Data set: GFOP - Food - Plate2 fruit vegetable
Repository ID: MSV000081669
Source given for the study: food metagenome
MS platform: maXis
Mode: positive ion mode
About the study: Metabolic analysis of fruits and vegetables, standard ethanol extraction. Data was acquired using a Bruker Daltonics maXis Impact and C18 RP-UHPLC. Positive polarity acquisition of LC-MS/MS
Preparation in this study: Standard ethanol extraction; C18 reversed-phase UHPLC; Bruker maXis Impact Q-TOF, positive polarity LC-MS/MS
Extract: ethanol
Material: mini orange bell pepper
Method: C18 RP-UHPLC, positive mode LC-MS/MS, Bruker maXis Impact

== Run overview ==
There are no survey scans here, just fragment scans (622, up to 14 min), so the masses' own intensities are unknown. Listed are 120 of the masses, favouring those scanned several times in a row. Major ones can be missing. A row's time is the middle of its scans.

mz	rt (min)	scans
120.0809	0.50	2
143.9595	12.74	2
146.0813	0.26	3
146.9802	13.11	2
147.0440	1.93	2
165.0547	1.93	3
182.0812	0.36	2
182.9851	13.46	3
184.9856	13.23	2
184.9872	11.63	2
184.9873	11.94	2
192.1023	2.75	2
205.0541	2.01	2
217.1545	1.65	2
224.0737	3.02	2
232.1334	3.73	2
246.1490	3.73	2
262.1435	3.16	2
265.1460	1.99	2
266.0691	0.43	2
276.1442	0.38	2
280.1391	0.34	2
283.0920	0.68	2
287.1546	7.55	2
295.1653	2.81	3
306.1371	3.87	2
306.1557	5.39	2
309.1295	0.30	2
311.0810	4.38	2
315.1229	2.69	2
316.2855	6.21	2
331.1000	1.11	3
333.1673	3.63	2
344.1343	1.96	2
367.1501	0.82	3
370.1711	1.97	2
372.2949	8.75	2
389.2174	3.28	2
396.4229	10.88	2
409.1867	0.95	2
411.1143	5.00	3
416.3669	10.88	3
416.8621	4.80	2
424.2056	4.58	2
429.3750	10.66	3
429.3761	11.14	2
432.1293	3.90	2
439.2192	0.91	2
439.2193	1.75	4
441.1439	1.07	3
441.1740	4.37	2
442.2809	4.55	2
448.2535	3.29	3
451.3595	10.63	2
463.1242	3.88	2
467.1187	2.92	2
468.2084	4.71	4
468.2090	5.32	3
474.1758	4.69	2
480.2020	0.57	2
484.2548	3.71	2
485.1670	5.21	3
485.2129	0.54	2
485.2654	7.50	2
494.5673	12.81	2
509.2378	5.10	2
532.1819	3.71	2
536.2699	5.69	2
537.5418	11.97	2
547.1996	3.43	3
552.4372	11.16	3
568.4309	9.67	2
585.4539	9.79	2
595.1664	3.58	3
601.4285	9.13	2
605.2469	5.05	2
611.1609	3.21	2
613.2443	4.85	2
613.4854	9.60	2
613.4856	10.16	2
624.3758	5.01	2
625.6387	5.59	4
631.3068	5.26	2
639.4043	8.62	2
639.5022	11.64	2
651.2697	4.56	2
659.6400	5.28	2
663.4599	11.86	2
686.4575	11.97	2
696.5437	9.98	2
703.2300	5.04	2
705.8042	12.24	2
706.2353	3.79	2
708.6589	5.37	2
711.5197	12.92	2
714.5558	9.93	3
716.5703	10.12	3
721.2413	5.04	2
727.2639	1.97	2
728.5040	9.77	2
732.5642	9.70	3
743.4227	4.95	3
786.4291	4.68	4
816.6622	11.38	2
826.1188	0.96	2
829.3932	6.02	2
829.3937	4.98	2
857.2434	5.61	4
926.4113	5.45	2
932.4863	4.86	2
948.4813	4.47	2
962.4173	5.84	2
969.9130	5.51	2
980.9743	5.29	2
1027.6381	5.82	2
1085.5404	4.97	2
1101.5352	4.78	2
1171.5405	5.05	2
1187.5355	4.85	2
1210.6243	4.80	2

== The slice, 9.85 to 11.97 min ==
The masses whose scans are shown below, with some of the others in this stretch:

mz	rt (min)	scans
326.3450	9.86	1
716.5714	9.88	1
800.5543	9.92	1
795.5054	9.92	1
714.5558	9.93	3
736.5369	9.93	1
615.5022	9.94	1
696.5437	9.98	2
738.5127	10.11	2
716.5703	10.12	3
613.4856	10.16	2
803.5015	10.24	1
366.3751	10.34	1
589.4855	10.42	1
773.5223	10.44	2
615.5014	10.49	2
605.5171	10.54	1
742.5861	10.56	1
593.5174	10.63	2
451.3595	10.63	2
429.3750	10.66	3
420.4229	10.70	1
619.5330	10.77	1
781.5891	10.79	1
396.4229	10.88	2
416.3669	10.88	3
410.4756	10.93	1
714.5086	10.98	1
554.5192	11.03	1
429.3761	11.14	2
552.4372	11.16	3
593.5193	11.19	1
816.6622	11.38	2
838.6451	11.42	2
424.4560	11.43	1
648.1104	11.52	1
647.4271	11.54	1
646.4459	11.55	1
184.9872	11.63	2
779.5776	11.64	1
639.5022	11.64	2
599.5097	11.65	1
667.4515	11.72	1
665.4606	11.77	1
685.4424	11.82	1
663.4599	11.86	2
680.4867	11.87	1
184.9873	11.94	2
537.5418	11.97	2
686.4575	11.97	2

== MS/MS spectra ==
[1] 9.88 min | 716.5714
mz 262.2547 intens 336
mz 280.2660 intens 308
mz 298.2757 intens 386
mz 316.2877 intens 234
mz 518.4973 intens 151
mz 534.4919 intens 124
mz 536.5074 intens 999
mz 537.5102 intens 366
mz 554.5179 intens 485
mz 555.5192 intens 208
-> Ion formula C40H78NO9+; adduct and structure open.

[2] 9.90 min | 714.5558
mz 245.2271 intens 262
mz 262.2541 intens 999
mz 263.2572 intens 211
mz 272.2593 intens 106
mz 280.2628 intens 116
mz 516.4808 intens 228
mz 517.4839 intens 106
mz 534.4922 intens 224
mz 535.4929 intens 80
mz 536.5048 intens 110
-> A weak lead: HexCer 34:2;O3, C40H75NO9, [M+H]+. Estimated probability 0.52.
Assigned peaks: 245.2271 C18H29+; 262.2541 C18H32N+; 272.2593 C16H34NO2+; 536.5048 C34H66NO3+ (C6H10O6 lost)

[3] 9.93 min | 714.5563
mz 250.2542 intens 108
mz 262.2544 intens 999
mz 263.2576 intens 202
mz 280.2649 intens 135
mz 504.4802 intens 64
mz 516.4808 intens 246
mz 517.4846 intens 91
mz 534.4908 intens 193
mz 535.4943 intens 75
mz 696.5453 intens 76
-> A weak lead: HexCer 34:2;O3, C40H75NO9, [M+H]+. Estimated probability 0.53.
Assigned peaks: 250.2542 C17H32N+; 262.2544 C18H32N+; 280.2649 C18H34NO+; 504.4802 C33H62NO2+; 534.4908 C34H64NO3+ (C6H12O6 lost)

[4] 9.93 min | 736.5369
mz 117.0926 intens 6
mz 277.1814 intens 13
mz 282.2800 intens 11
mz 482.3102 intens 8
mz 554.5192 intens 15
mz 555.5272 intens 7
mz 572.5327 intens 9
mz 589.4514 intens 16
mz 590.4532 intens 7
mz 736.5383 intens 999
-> Appears at about the same time as scan 2, and the two masses fit one molecule, C40H75NO9, as [M+H]+ there and [M+Na]+ here. So this ion is probably C40H75NNaO9+.

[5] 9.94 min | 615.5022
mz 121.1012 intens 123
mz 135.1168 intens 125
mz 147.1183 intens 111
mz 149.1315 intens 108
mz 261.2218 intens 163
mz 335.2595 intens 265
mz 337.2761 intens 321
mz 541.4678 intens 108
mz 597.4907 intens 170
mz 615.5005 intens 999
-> Ion formula C39H67O5+; adduct and structure open.

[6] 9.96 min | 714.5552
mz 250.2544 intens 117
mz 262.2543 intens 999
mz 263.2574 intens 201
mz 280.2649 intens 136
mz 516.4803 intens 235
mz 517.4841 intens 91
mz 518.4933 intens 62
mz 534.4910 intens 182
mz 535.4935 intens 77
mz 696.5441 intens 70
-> A weak lead: HexCer 34:2;O3, C40H75NO9, [M+H]+. Estimated probability 0.53.
Assigned peaks: 250.2544 C17H32N+; 262.2543 C18H32N+; 280.2649 C18H34NO+; 516.4803 C34H62NO2+ (C6H14O7 lost); 518.4933 C34H64NO2+ (C6H12O7 lost); 534.4910 C34H64NO3+ (C6H12O6 lost); 696.5441 C40H74NO8+ (H2O lost)

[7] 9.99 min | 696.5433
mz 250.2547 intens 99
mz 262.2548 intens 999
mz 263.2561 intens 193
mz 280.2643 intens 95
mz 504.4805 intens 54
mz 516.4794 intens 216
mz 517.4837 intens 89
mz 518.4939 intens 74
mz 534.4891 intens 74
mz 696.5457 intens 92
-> Appears at about the same time as scan 2, and together they fit one molecule, C40H75NO9, as [M+H]+ there and [M+H-H2O]+ here. That would make the ion C40H74NO8+.

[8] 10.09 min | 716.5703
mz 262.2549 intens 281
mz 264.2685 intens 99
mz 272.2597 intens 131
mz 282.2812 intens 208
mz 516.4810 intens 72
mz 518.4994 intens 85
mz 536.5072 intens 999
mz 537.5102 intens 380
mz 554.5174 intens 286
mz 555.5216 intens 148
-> Ion formula C40H78NO9+; adduct and structure open.

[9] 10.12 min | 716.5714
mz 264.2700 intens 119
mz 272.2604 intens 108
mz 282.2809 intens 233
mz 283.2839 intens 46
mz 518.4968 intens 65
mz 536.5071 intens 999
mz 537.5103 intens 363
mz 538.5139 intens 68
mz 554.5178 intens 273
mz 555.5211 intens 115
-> Ion formula C40H78NO9+; adduct and structure open.

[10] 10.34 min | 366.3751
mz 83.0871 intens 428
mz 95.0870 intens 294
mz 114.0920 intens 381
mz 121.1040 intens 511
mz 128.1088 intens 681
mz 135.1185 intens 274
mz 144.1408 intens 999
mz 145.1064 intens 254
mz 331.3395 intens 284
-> Tentative composition C24H48NO+. This scan alone may not settle the call. Much of the strong signal is not assigned to this ion.

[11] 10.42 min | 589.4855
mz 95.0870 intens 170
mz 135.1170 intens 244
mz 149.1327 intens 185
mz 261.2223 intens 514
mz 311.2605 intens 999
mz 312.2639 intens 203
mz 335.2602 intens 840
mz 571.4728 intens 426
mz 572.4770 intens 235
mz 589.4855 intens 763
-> Ion formula C37H65O5+; adduct and structure open.

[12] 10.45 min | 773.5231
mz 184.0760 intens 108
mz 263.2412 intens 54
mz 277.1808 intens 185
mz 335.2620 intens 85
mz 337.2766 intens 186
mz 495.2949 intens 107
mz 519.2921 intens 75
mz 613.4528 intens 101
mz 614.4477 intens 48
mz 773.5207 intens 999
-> Formula: undetermined. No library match.

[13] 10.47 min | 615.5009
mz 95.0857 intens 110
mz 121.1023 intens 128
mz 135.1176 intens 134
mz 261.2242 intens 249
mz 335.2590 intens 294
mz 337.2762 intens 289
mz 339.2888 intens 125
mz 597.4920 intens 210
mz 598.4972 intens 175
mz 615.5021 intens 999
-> Precursor loses H2O to 597.4920. Low-mass fragments fit 135.1176 C10H15+, 95.0857 C7H11+. Formula: undetermined. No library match.

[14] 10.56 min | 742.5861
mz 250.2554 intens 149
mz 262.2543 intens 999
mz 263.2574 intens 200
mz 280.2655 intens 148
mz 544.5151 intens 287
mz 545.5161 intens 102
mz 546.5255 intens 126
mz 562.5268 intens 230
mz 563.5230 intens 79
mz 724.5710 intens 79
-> A weak lead: HexCer 36:2;O3, C42H79NO9, [M+H]+. This scan alone may not settle the call. Estimated probability 0.63.
Assigned peaks: 262.2543 C18H32N+; 546.5255 C36H68NO2+ (C6H12O7 lost); 724.5710 C42H78NO8+ (H2O lost)

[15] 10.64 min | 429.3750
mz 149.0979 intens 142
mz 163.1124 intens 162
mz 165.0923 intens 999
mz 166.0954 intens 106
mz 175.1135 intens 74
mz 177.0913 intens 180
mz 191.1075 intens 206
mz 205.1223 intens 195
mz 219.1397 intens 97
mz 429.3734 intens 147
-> Tentative composition C29H49O2+. This scan alone may not settle the call. Estimated probability 0.75.
Assigned peaks: 163.1124 C11H15O+; 165.0923 C10H13O2+; 177.0913 C11H13O2+; 191.1075 C12H15O2+; 205.1223 C13H17O2+; 429.3734 C29H49O2+ precursor
Candidates for C29H48O2 [M+H]+, with the chance of each: 16% Cc1c(C)c2c(c(C)c1O)CCC(C)(C=CCC(C)CCCC(C)CCCC(C)C)O2; 84% something else

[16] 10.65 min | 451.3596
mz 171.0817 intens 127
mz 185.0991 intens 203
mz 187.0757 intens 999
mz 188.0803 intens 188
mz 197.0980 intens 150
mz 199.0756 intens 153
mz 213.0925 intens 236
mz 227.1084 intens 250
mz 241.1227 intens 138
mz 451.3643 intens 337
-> [M+H]+ of C31H46O2; a weak lead is Phylloquinone, CC(=CCC1=C(C)C(=O)c2ccccc2C1=O)CCCC(C)CCCC(C)CCCC(C)C or something close to it. Estimated probability 0.68. Class: Prenol lipids.
Assigned peaks: 171.0817 C12H11O+; 187.0757 C12H11O2+; 199.0756 C13H11O2+; 241.1227 C16H17O2+

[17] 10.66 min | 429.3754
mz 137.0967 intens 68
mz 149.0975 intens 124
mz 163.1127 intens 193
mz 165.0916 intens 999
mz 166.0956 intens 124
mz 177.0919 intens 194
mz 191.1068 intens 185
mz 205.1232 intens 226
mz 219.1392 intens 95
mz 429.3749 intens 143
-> C29H49O2+; most likely C29H48O2 as [M+H]+. No structure assigned. Estimated probability 0.72.
Assigned peaks: 137.0967 C9H13O+; 163.1127 C11H15O+; 165.0916 C10H13O2+; 177.0919 C11H13O2+; 191.1068 C12H15O2+; 205.1232 C13H17O2+; 219.1392 C14H19O2+; 429.3749 C29H49O2+ precursor

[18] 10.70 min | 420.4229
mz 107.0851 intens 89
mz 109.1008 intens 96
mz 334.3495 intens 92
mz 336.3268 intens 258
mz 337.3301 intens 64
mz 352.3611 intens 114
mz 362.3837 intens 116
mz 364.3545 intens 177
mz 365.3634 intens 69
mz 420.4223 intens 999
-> Precursor loses C5H8 to 352.3611. Low-mass fragments fit 109.1008 C8H13+, 107.0851 C8H11+. Formula: undetermined. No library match.

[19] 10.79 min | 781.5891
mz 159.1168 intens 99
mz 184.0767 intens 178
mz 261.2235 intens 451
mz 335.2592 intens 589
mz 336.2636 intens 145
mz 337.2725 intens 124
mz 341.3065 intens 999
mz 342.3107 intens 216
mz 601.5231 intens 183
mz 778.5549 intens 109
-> Low-mass fragments fit 159.1168 C12H15+. Formula: undetermined. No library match.

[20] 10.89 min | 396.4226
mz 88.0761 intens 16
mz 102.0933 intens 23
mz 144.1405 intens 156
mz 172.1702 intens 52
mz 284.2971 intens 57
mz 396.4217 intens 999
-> Low-mass fragments fit 172.1702 C10H22NO+, 88.0761 C4H10NO+. Formula: undetermined. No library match.

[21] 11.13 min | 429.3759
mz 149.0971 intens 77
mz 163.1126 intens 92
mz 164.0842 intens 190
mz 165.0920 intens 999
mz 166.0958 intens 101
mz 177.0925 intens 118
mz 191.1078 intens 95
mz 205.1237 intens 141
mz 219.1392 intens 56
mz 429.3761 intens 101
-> Low-mass fragments fit 165.0920 C10H13O2+, 163.1126 C11H15O+. Formula: undetermined. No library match.

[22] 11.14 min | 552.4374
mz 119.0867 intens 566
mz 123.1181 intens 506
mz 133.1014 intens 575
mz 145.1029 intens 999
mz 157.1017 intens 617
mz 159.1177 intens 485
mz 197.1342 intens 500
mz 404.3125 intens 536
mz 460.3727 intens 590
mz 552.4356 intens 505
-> Low-mass fragments fit 159.1177 C12H15+, 157.1017 C12H13+, 133.1014 C10H13+. Formula: undetermined. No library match.

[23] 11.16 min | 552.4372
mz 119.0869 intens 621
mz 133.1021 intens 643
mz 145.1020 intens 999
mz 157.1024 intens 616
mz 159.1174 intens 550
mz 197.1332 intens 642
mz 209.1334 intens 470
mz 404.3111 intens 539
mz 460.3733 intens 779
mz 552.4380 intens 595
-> Low-mass fragments fit 159.1174 C12H15+, 145.1020 C11H13+, 133.1021 C10H13+. Formula: undetermined. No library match.

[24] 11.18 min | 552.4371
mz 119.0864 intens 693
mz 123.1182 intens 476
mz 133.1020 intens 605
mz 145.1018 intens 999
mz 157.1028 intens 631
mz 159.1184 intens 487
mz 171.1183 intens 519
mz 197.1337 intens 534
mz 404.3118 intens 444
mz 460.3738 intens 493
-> Low-mass fragments fit 145.1018 C11H13+, 133.1020 C10H13+, 119.0864 C9H11+. Formula: undetermined. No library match.

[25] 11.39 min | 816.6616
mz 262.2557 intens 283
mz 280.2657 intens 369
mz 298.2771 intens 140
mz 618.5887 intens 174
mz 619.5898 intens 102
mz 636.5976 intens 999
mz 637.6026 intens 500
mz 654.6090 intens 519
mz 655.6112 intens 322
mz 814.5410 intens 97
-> Precursor loses C6H10O5 to 654.6090, C6H12O6 to 636.5976. Formula: undetermined. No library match.

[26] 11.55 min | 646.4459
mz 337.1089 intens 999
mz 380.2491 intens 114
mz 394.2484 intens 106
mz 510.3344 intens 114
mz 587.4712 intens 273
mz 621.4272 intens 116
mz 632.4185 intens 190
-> Formula candidates: C34H65NO8P+, score 0.24. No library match.

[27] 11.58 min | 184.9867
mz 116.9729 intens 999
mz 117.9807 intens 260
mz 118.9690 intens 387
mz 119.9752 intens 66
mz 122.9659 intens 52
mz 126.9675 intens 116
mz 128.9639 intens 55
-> Likely inorganic or metal-containing ion. Estimated probability 0.80.

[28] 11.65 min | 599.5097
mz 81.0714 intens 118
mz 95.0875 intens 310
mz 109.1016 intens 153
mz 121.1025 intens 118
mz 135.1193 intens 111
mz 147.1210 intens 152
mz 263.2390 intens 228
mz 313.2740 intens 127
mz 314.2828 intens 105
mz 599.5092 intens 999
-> Low-mass fragments fit 109.1016 C8H13+. Formula: undetermined. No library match.

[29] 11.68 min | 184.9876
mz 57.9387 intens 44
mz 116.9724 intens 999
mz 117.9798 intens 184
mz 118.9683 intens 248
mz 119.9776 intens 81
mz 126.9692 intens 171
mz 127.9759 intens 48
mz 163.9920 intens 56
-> Likely inorganic or metal-containing ion. Estimated probability 0.80.

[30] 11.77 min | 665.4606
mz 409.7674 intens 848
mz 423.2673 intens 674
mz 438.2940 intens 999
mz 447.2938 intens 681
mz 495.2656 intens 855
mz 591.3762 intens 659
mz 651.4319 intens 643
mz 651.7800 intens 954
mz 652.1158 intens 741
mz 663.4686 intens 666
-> Tentative composition C42H64O4P+. What was isolated is the M+2 isotope of that ion.

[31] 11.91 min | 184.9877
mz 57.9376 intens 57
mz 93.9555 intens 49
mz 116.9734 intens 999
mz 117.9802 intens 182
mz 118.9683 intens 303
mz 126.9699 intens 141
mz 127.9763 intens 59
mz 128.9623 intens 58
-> Likely inorganic or metal-containing ion. Estimated probability 0.80.

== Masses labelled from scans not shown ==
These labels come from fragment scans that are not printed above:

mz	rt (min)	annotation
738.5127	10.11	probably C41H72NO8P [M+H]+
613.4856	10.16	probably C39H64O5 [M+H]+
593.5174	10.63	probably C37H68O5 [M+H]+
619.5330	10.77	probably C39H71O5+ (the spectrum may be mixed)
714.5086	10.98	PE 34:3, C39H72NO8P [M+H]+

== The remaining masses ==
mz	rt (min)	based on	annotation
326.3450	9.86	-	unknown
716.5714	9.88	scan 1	probably C40H78NO9+
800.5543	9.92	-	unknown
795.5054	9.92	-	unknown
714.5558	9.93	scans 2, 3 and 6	tentatively HexCer 34:2;O3, C40H75NO9 [M+H]+
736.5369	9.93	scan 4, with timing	probably [M+Na]+ of the molecule that gives 714.5558 (tentatively HexCer 34:2;O3)
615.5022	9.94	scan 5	probably C39H67O5+
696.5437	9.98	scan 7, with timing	probably [M+H-H2O]+ of the molecule that gives 714.5558 (tentatively HexCer 34:2;O3)
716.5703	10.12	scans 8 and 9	probably C40H78NO9+
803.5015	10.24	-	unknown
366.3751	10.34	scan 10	tentatively C24H48NO+ (the spectrum may be mixed)
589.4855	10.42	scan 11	probably C37H65O5+
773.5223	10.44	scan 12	unknown
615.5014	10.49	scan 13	unknown
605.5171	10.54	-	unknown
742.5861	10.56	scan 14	tentatively HexCer 36:2;O3, C42H79NO9 [M+H]+
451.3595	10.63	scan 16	tentatively Phylloquinone or an isomer, C31H46O2 [M+H]+
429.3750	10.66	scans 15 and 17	probably C29H48O2 [M+H]+
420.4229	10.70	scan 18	unknown
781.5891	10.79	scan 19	unknown
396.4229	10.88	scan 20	unknown
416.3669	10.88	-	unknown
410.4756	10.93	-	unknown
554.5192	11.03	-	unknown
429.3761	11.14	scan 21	unknown
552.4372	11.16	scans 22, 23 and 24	unknown
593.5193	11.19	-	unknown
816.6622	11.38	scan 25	unknown
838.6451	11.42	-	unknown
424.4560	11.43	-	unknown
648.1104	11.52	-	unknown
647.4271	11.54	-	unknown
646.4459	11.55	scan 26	unknown
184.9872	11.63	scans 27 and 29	probably an inorganic or metal-containing ion
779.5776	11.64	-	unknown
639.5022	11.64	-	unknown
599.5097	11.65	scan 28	unknown
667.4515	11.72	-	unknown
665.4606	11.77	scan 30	perhaps an isotope peak of C42H64O4P+
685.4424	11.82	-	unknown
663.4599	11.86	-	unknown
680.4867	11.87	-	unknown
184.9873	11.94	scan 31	probably an inorganic or metal-containing ion
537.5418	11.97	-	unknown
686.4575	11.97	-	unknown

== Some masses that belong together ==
- At 9.93 min, 3 masses probably come from one molecule, tentatively HexCer 34:2;O3 (C40H75NO9): 714.5558 [M+H]+, 736.5369 [M+Na]+ and 696.5437 [M+H-H2O]+.